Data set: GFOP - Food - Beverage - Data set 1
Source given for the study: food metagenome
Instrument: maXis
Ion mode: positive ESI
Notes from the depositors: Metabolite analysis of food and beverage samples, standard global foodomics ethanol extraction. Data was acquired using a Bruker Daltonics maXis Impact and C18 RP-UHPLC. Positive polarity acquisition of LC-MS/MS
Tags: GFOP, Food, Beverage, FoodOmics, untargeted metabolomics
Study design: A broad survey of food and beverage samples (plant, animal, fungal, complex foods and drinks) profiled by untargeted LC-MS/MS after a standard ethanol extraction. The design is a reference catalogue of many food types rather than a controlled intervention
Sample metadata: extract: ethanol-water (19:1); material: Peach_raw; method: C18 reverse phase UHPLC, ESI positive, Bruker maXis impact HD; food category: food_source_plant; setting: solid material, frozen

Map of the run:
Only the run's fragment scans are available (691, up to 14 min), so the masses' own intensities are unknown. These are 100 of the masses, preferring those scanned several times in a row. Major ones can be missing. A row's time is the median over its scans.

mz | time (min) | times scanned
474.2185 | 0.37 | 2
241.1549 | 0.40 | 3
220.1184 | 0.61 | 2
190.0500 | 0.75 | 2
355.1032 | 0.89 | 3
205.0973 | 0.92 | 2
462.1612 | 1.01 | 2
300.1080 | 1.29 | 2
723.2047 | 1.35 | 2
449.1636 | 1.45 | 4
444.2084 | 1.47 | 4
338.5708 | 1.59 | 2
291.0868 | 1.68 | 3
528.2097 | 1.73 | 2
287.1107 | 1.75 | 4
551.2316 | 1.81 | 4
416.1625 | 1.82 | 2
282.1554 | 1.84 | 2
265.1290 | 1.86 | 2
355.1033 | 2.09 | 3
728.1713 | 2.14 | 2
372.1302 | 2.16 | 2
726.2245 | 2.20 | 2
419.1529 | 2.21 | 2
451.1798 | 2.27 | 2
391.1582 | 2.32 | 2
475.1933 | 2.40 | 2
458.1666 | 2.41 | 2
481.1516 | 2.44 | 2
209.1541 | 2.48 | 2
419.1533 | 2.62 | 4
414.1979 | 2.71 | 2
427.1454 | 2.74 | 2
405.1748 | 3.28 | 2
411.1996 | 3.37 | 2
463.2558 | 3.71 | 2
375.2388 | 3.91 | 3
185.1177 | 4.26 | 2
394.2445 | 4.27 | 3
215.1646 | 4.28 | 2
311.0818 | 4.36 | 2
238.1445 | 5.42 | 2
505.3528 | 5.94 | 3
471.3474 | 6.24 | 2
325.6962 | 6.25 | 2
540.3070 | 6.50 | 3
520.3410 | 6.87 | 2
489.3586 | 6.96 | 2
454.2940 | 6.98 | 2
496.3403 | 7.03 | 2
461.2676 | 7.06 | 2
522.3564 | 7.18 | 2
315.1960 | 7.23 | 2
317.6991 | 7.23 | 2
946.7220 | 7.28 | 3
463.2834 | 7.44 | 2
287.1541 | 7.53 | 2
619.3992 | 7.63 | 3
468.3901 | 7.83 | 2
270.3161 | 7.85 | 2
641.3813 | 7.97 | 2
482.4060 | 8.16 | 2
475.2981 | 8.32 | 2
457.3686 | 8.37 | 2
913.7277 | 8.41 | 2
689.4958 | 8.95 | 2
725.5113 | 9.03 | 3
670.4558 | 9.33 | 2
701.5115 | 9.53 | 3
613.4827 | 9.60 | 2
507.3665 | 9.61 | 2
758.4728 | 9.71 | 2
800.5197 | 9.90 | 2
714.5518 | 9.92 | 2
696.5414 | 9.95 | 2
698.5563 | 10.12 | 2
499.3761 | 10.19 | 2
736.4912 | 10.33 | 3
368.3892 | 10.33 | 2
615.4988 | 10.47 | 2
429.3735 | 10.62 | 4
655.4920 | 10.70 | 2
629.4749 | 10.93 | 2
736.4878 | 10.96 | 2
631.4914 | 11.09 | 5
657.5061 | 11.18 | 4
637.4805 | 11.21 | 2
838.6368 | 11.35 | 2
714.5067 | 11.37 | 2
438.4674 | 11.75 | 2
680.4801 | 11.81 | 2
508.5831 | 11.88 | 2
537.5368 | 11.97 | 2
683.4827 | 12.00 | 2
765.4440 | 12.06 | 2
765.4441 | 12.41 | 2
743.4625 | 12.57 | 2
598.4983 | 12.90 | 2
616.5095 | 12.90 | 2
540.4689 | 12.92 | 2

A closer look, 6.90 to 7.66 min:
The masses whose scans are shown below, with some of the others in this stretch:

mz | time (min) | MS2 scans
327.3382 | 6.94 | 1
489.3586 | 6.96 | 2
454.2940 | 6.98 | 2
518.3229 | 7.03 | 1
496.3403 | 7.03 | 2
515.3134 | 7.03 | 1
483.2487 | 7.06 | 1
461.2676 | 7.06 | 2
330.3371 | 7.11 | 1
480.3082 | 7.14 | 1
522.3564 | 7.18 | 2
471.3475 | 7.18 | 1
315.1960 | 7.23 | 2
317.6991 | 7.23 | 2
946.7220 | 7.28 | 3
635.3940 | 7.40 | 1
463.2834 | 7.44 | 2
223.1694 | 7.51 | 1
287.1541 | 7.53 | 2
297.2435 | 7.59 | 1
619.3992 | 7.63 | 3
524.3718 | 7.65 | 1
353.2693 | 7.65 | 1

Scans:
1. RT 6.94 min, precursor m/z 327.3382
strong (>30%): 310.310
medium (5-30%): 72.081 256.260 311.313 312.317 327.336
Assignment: Likely formula C20H42N2O ([M+H]+, ion C20H43N2O+). Class: Fatty Acyls.
Fragment ions:
- 327.336 C20H43N2O+ (precursor)
- 310.310 C20H40NO+ (loss of NH3)
- 72.081 C4H10N+

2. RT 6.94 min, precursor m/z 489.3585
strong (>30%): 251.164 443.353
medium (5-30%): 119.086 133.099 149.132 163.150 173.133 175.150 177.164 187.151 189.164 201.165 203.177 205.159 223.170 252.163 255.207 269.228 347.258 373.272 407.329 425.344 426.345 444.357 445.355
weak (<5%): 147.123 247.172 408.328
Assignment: Tentatively Asiatic Acid, CC1CCC2(C(=O)O)CCC3(C)C(=CCC4C5(C)CC(O)C(O)C(C)(CO)C5CCC43C)C2C1C or a related isomer (C30H48O5, [M+H]+). Class: Prenol lipids.
Possible structures for C30H48O5 [M+H]+ (probability):
- Asiatic Acid, CC1CCC2(C(=O)O)CCC3(C)C(=CCC4C5(C)CC(O)C(O)C(C)(CO)C5CCC43C)C2C1C (27%)
- bayogenin, CC1(C)CCC2(C(=O)O)CCC3(C)C(=CCC4C5(C)CC(O)C(O)C(C)(CO)C5CCC43C)C2C1 (22%)
- euscaphic acid, CC1CCC2(C(=O)O)CCC3(C)C(=CCC4C5(C)CC(O)C(O)C(C)(C)C5CCC43C)C2C1(C)O (17%)
- CC1C(O)CC2(C(=O)O)CCC3(C)C(=CCC4C5(C)CC(O)C(O)C(C)(C)C5CCC43C)C2C1C (4%)
- not listed (30%)
Fragment ions:
- 443.353 C29H47O3+ (loss of CH2O2)
- 407.329 C29H43O+
- 373.272 C24H37O3+
- 347.258 C22H35O3+
- 251.164 C15H23O3+
- 223.170 C14H23O2+
- 205.159 C14H21O+
- 189.164 C14H21+
- 177.164 C13H21+
- 149.132 C11H17+
- 119.086 C9H11+

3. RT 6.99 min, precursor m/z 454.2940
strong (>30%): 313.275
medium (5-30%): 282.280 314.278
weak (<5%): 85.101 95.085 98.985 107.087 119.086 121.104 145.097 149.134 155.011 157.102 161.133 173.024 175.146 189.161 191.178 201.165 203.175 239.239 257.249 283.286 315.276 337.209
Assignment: Fragments are those of a lysophosphatidylethanolamine. Mass fits LPE 16:0, C21H44NO7P, as [M+H]+. The spectrum gives chain length, not branching or attachment site.
Fragment ions:
- 313.275 C19H37O3+
- 282.280 C18H36NO+
- 155.011 C3H8O5P+

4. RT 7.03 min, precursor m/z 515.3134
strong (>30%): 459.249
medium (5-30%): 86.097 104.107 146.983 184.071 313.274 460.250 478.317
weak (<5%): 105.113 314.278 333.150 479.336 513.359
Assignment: Losses from the precursor: C4H8 to 459.249. Small ions: 104.107 C5H14NO+, 86.097 C5H12N+. Often a marker: 104.107 (choline); isomers are possible.

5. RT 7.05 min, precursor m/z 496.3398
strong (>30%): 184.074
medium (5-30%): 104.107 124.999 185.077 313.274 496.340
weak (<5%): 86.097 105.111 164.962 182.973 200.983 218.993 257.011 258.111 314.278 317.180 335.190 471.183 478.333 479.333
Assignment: lysophosphatidylcholine; LPC 16:0; C24H50NO7P; [M+H]+. The spectrum gives chain length, not branching or attachment site.
Fragment ions:
- 496.340 C24H51NO7P+ (precursor)
- 313.274 C19H37O3+
- 184.074 C5H15NO4P+
- 124.999 C2H6O4P+
- 104.107 C5H14NO+

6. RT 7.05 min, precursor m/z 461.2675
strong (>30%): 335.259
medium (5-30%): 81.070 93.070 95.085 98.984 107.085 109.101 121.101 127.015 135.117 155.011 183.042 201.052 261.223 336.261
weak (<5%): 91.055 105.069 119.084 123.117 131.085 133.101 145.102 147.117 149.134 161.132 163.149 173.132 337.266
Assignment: Likely formula C23H41O7P ([M+H]+, ion C23H42O7P+). Class: Glycerophospholipids.
Possible structures for C23H41O7P [M+H]+ (probability):
- CCC=CCC=CCC=CCCCCCCCC(=O)OCC(O)COP(=O)(O)OCC (44%)
- CCC=CCC=CCC=CCCCCCCCC(=O)OC(CO)COP(=O)(O)OCC (in silico) (4%)
- not listed (52%)
Fragment ions:
- 335.259 C21H35O3+
- 201.052 C5H14O6P+
- 183.042 C5H12O5P+
- 155.011 C3H8O5P+
- 135.117 C10H15+
- 127.015 C2H8O4P+
- 121.101 C9H13+
- 109.101 C8H13+
- 107.085 C8H11+
- 98.984 H4O4P+
- 95.085 C7H11+
- 93.070 C7H9+
- 81.070 C6H9+

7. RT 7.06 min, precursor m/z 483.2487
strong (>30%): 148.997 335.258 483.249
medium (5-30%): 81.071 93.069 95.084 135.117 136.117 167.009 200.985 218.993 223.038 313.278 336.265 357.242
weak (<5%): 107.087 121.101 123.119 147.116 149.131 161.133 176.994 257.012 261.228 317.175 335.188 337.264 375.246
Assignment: Elutes with scan 6, and the two masses fit one molecule, C23H41O7P, as [M+H]+ there and [M+Na]+ here. That would make the ion C23H41NaO7P+.
Possible structures for C23H41O7P [M+Na]+ (probability):
- CCC=CCC=CCC=CCCCCCCCC(=O)OCC(O)COP(=O)(O)OCC (43%)
- CCC=CCC=CCC=CCCCCCCCC(=O)OC(CO)COP(=O)(O)OCC (in silico) (3%)
- not listed (54%)
Fragment ions:
- 483.249 C23H41NaO7P+ (precursor)
- 335.258 C21H35O3+
- 148.997 C2H7NaO4P+
- 147.116 C11H15+
- 135.117 C10H15+
- 121.101 C9H13+
- 93.069 C7H9+
- 81.071 C6H9+

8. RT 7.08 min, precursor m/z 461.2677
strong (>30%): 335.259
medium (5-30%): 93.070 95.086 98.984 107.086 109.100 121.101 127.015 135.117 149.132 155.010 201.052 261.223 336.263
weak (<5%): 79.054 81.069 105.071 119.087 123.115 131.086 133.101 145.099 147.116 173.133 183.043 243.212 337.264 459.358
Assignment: Likely formula C23H41O7P ([M+H]+, ion C23H42O7P+). Class: Glycerophospholipids.
Possible structures for C23H41O7P [M+H]+ (probability):
- CCC=CCC=CCC=CCCCCCCCC(=O)OCC(O)COP(=O)(O)OCC (44%)
- CCC=CCC=CCC=CCCCCCCCC(=O)OC(CO)COP(=O)(O)OCC (in silico) (4%)
- not listed (52%)
Fragment ions:
- 335.259 C21H35O3+
- 261.223 C18H29O+
- 201.052 C5H14O6P+
- 155.010 C3H8O5P+
- 149.132 C11H17+
- 147.116 C11H15+
- 135.117 C10H15+
- 133.101 C10H13+
- 127.015 C2H8O4P+
- 121.101 C9H13+
- 109.100 C8H13+
- 107.086 C8H11+
- 98.984 H4O4P+
- 95.086 C7H11+
- 93.070 C7H9+
- 81.069 C6H9+

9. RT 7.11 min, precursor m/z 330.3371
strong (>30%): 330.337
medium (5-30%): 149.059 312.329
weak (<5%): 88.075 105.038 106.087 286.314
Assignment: Tentative composition C20H44NO2+. A better scan would help confirm this.

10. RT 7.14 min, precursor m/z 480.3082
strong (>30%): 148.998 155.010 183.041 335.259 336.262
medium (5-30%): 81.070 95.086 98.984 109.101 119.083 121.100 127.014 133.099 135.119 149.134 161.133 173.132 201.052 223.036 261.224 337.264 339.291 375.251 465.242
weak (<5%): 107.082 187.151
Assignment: Tentative composition C23H47NO7P+.
Fragment ions:
- 375.251 C23H35O4+
- 339.291 C21H39O3+
- 335.259 C21H35O3+
- 223.036 C7H12O6P+
- 201.052 C5H14O6P+
- 183.041 C5H12O5P+
- 173.132 C13H17+
- 161.133 C12H17+
- 155.010 C3H8O5P+
- 109.101 C8H13+
- 98.984 H4O4P+
- 95.086 C7H11+
- 81.070 C6H9+

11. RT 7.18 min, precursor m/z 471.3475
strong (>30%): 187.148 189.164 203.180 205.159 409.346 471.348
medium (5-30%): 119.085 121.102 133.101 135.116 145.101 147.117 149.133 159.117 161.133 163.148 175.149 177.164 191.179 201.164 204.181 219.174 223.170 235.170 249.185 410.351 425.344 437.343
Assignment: Ion formula C30H47O4+; adduct and structure open. Class: Prenol lipids.
Fragment ions:
- 471.348 C30H47O4+ (precursor)
- 409.346 C29H45O+ (loss of CH2O3)
- 249.185 C16H25O2+
- 235.170 C15H23O2+
- 219.174 C15H23O+
- 205.159 C14H21O+
- 203.180 C15H23+
- 201.164 C15H21+
- 191.179 C14H23+
- 189.164 C14H21+
- 187.148 C14H19+
- 177.164 C13H21+
- 175.149 C13H19+
- 163.148 C12H19+
- 161.133 C12H17+
- 159.117 C12H15+
- 149.133 C11H17+
- 147.117 C11H15+
- 145.101 C11H13+
- 135.116 C10H15+
- 133.101 C10H13+
- 121.102 C9H13+
- 119.085 C9H11+

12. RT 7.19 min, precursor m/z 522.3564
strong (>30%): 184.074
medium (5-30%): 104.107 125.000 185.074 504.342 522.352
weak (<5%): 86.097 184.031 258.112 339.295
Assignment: Lipid: LPC 18:1 (C26H52NO7P, [M+H]+). Double-bond position and branching are not determined.
Fragment ions:
- 522.352 C26H53NO7P+ (precursor)
- 184.074 C5H15NO4P+
- 125.000 C2H6O4P+
- 104.107 C5H14NO+

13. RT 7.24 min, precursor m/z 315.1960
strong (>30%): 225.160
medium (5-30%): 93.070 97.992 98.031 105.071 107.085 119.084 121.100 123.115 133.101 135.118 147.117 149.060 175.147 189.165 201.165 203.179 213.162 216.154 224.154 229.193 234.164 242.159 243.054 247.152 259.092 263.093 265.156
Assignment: Ion formula C20H27O3+; adduct and structure open. A better scan would help confirm this. Much of the strong signal is not assigned to this ion.

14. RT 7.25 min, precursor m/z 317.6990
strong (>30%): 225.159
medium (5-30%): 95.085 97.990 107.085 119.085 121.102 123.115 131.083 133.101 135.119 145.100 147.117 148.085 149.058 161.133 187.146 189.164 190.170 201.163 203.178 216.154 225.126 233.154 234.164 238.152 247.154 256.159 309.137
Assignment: Small ions: 107.085 C8H11+, 95.085 C7H11+.

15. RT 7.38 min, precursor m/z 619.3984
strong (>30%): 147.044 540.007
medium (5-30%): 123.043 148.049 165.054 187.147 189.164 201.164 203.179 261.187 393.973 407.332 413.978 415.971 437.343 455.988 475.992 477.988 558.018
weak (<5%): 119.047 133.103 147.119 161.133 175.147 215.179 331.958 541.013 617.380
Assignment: Tentatively 3-O-cis-Coumaroylmaslinic acid, CC1(C)CCC2(C(=O)O)CCC3(C)C(=CCC4C5(C)CC(O)C(OC(=O)C=Cc6ccc(O)cc6)C(C)(C)C5CCC43C)C2C1 or a related isomer (C39H54O6, [M+H]+).
Possible structures for C39H54O6 [M+H]+ (probability):
- 3-O-cis-Coumaroylmaslinic acid, CC1(C)CCC2(C(=O)O)CCC3(C)C(=CCC4C5(C)CC(O)C(OC(=O)C=Cc6ccc(O)cc6)C(C)(C)C5CCC43C)C2C1 (30%)
- CC1CCC2(C(=O)O)CCC3(C)C(=CCC4C5(C)CC(O)C(OC(=O)C=Cc6ccc(O)cc6)C(C)(C)C5CCC43C)C2C1C (9%)
- coumaroylhederagenin, CC1(C)CCC2(C(=O)O)CCC3(C)C(=CCC4C5(C)CCC(O)C(C)(COC(=O)C=Cc6ccc(O)cc6)C5CCC43C)C2C1 (6%)
- 3-O-E-p-coumaroyl alphitolic acid, C=C(C)C1CCC2(C(=O)O)CCC3(C)C(CCC4C5(C)CC(O)C(OC(=O)C=Cc6ccc(O)cc6)C(C)(C)C5CCC43C)C12 (5%)
- not listed (50%)
Fragment ions:
- 437.343 C30H45O2+
- 407.332 C29H43O+
- 215.179 C16H23+
- 203.179 C15H23+
- 201.164 C15H21+
- 189.164 C14H21+
- 165.054 C9H9O3+
- 161.133 C12H17+
- 147.044 C9H7O2+
- 123.043 C7H7O2+

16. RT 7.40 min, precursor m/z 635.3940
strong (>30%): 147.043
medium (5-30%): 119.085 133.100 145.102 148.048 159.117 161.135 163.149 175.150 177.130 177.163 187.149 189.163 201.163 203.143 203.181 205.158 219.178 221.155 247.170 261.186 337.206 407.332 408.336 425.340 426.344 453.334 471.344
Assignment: Likely formula C39H54O7 ([M+H]+, ion C39H55O7+).
Possible structures for C39H54O7 [M+H]+ (probability):
- 3-O-Coumaroylarjunolic acid, CC1(C)CCC2(C(=O)O)CCC3(C)C(=CCC4C5(C)CC(O)C(OC(=O)C=Cc6ccc(O)cc6)C(C)(CO)C5CCC43C)C2C1 (7%)
- 3-O-trans-p-coumaroyltormentic acid, CC1CCC2(C(=O)O)CCC3(C)C(=CCC4C5(C)CC(O)C(OC(=O)C=Cc6ccc(O)cc6)C(C)(C)C5CCC43C)C2C1(C)O (5%)
- 3-O-Coumaroylasiatic acid, CC1CCC2(C(=O)O)CCC3(C)C(=CCC4C5(C)CC(O)C(OC(=O)C=Cc6ccc(O)cc6)C(C)(CO)C5CCC43C)C2C1C (4%)
- CC1(C)CCC2(C(=O)O)CCC3(C)C(=CCC4C5(C)CC(O)C(O)C(C)(COC(=O)C=Cc6ccc(O)cc6)C5CCC43C)C2C1 (4%)
- not listed (80%)
Fragment ions:
- 453.334 C30H45O3+
- 425.340 C29H45O2+
- 407.332 C29H43O+
- 261.186 C17H25O2+
- 247.170 C16H23O2+
- 205.158 C14H21O+
- 203.143 C14H19O+
- 201.163 C15H21+
- 189.163 C14H21+
- 177.163 C13H21+
- 163.149 C12H19+
- 159.117 C12H15+
- 147.043 C9H7O2+
- 145.102 C11H13+
- 119.085 C9H11+

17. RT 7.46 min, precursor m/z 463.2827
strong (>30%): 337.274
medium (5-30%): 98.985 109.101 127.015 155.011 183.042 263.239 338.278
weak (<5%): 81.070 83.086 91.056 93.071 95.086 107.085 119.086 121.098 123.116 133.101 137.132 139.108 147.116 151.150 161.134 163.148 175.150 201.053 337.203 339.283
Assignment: Tentatively CCCCCC=CCC=CCCCCCCCC(=O)OCC(O)COP(=O)(O)OCC or a related isomer (C23H43O7P, [M+H]+). Class: Glycerophospholipids.
Possible structures for C23H43O7P [M+H]+ (probability):
- CCCCCC=CCC=CCCCCCCCC(=O)OCC(O)COP(=O)(O)OCC (41%)
- CCCCCC=CCC=CCCCCCCCC(=O)OC(CO)COP(=O)(O)OCC (in silico) (5%)
- not listed (54%)
Fragment ions:
- 337.274 C21H37O3+
- 201.053 C5H14O6P+
- 183.042 C5H12O5P+
- 155.011 C3H8O5P+
- 127.015 C2H8O4P+
- 123.116 C9H15+
- 109.101 C8H13+
- 98.985 H4O4P+
- 95.086 C7H11+
- 81.070 C6H9+

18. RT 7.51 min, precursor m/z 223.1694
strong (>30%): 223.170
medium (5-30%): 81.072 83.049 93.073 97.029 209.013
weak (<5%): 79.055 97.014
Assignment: Likely formula C14H22O2 ([M+H]+, ion C14H23O2+).
Possible structures for C14H22O2 [M+H]+ (probability):
- Rishitin, C=C(C)C1CCC2=C(C1)C(C)C(O)C(O)C2 (31%)
- not listed (69%)
Fragment ions:
- 223.170 C14H23O2+ (precursor)
- 97.029 C5H5O2+
- 83.049 C5H7O+
- 79.055 C6H7+

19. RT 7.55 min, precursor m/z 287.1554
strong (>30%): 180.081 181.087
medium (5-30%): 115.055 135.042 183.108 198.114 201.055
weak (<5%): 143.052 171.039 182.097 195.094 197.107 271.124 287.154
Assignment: Tentative composition C20H19N2+. A better scan would help confirm this.
Fragment ions:
- 287.154 C20H19N2+ (precursor)
- 271.124 C19H15N2+ (loss of CH4)
- 198.114 C13H14N2+•
- 180.081 C13H10N+

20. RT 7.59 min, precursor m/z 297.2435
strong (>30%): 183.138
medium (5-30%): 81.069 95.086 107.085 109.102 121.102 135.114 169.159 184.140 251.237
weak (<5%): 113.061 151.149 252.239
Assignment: Ion formula C18H33O3+; adduct and structure open.
Fragment ions:
- 251.237 C17H31O+ (loss of CH2O2)
- 183.138 C11H19O2+
- 169.159 C11H21O+
- 151.149 C11H19+
- 113.061 C6H9O2+
- 109.102 C8H13+
- 107.085 C8H11+
- 95.086 C7H11+

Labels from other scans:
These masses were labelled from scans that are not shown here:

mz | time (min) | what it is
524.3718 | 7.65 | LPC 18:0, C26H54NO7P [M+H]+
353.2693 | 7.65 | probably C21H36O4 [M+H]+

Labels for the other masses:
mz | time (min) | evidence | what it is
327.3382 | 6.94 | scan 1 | probably C20H42N2O [M+H]+
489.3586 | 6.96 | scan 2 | tentatively Asiatic Acid or an isomer, C30H48O5 [M+H]+
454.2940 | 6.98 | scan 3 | LPE 16:0, C21H44NO7P [M+H]+
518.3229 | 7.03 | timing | probably [M+Na]+ of the molecule that gives 496.3403 (LPC 16:0)
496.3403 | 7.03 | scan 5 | LPC 16:0, C24H50NO7P [M+H]+
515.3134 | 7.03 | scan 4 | not assigned
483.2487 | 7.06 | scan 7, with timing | probably [M+Na]+ of the molecule that gives 461.2676 (C23H41O7P)
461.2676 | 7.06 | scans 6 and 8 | probably C23H41O7P [M+H]+
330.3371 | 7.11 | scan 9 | tentatively C20H44NO2+
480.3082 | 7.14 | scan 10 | tentatively C23H47NO7P+
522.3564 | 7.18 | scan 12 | LPC 18:1, C26H52NO7P [M+H]+
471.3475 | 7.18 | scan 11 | C30H47O4+
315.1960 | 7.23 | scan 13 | probably C20H27O3+ (the spectrum may be mixed)
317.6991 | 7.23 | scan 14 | not assigned
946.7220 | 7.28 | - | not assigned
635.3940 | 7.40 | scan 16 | probably C39H54O7 [M+H]+
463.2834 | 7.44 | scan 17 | tentatively CCCCCC=CCC=CCCCCCCCC(=O)OCC(O)COP(=O)(O)OCC or an isomer, C23H43O7P [M+H]+
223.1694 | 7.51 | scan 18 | probably C14H22O2 [M+H]+
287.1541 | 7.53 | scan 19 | tentatively C20H19N2+
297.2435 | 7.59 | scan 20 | C18H33O3+
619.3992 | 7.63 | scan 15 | tentatively 3-O-cis-Coumaroylmaslinic acid or an isomer, C39H54O6 [M+H]+

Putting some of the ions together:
- At 7.03 min, 2 masses probably come from one molecule, LPC 16:0 (C24H50NO7P): 496.3403 [M+H]+ and 518.3229 [M+Na]+.
- At 7.06 min, 2 masses probably come from one molecule, C23H41O7P: 461.2676 [M+H]+ and 483.2487 [M+Na]+.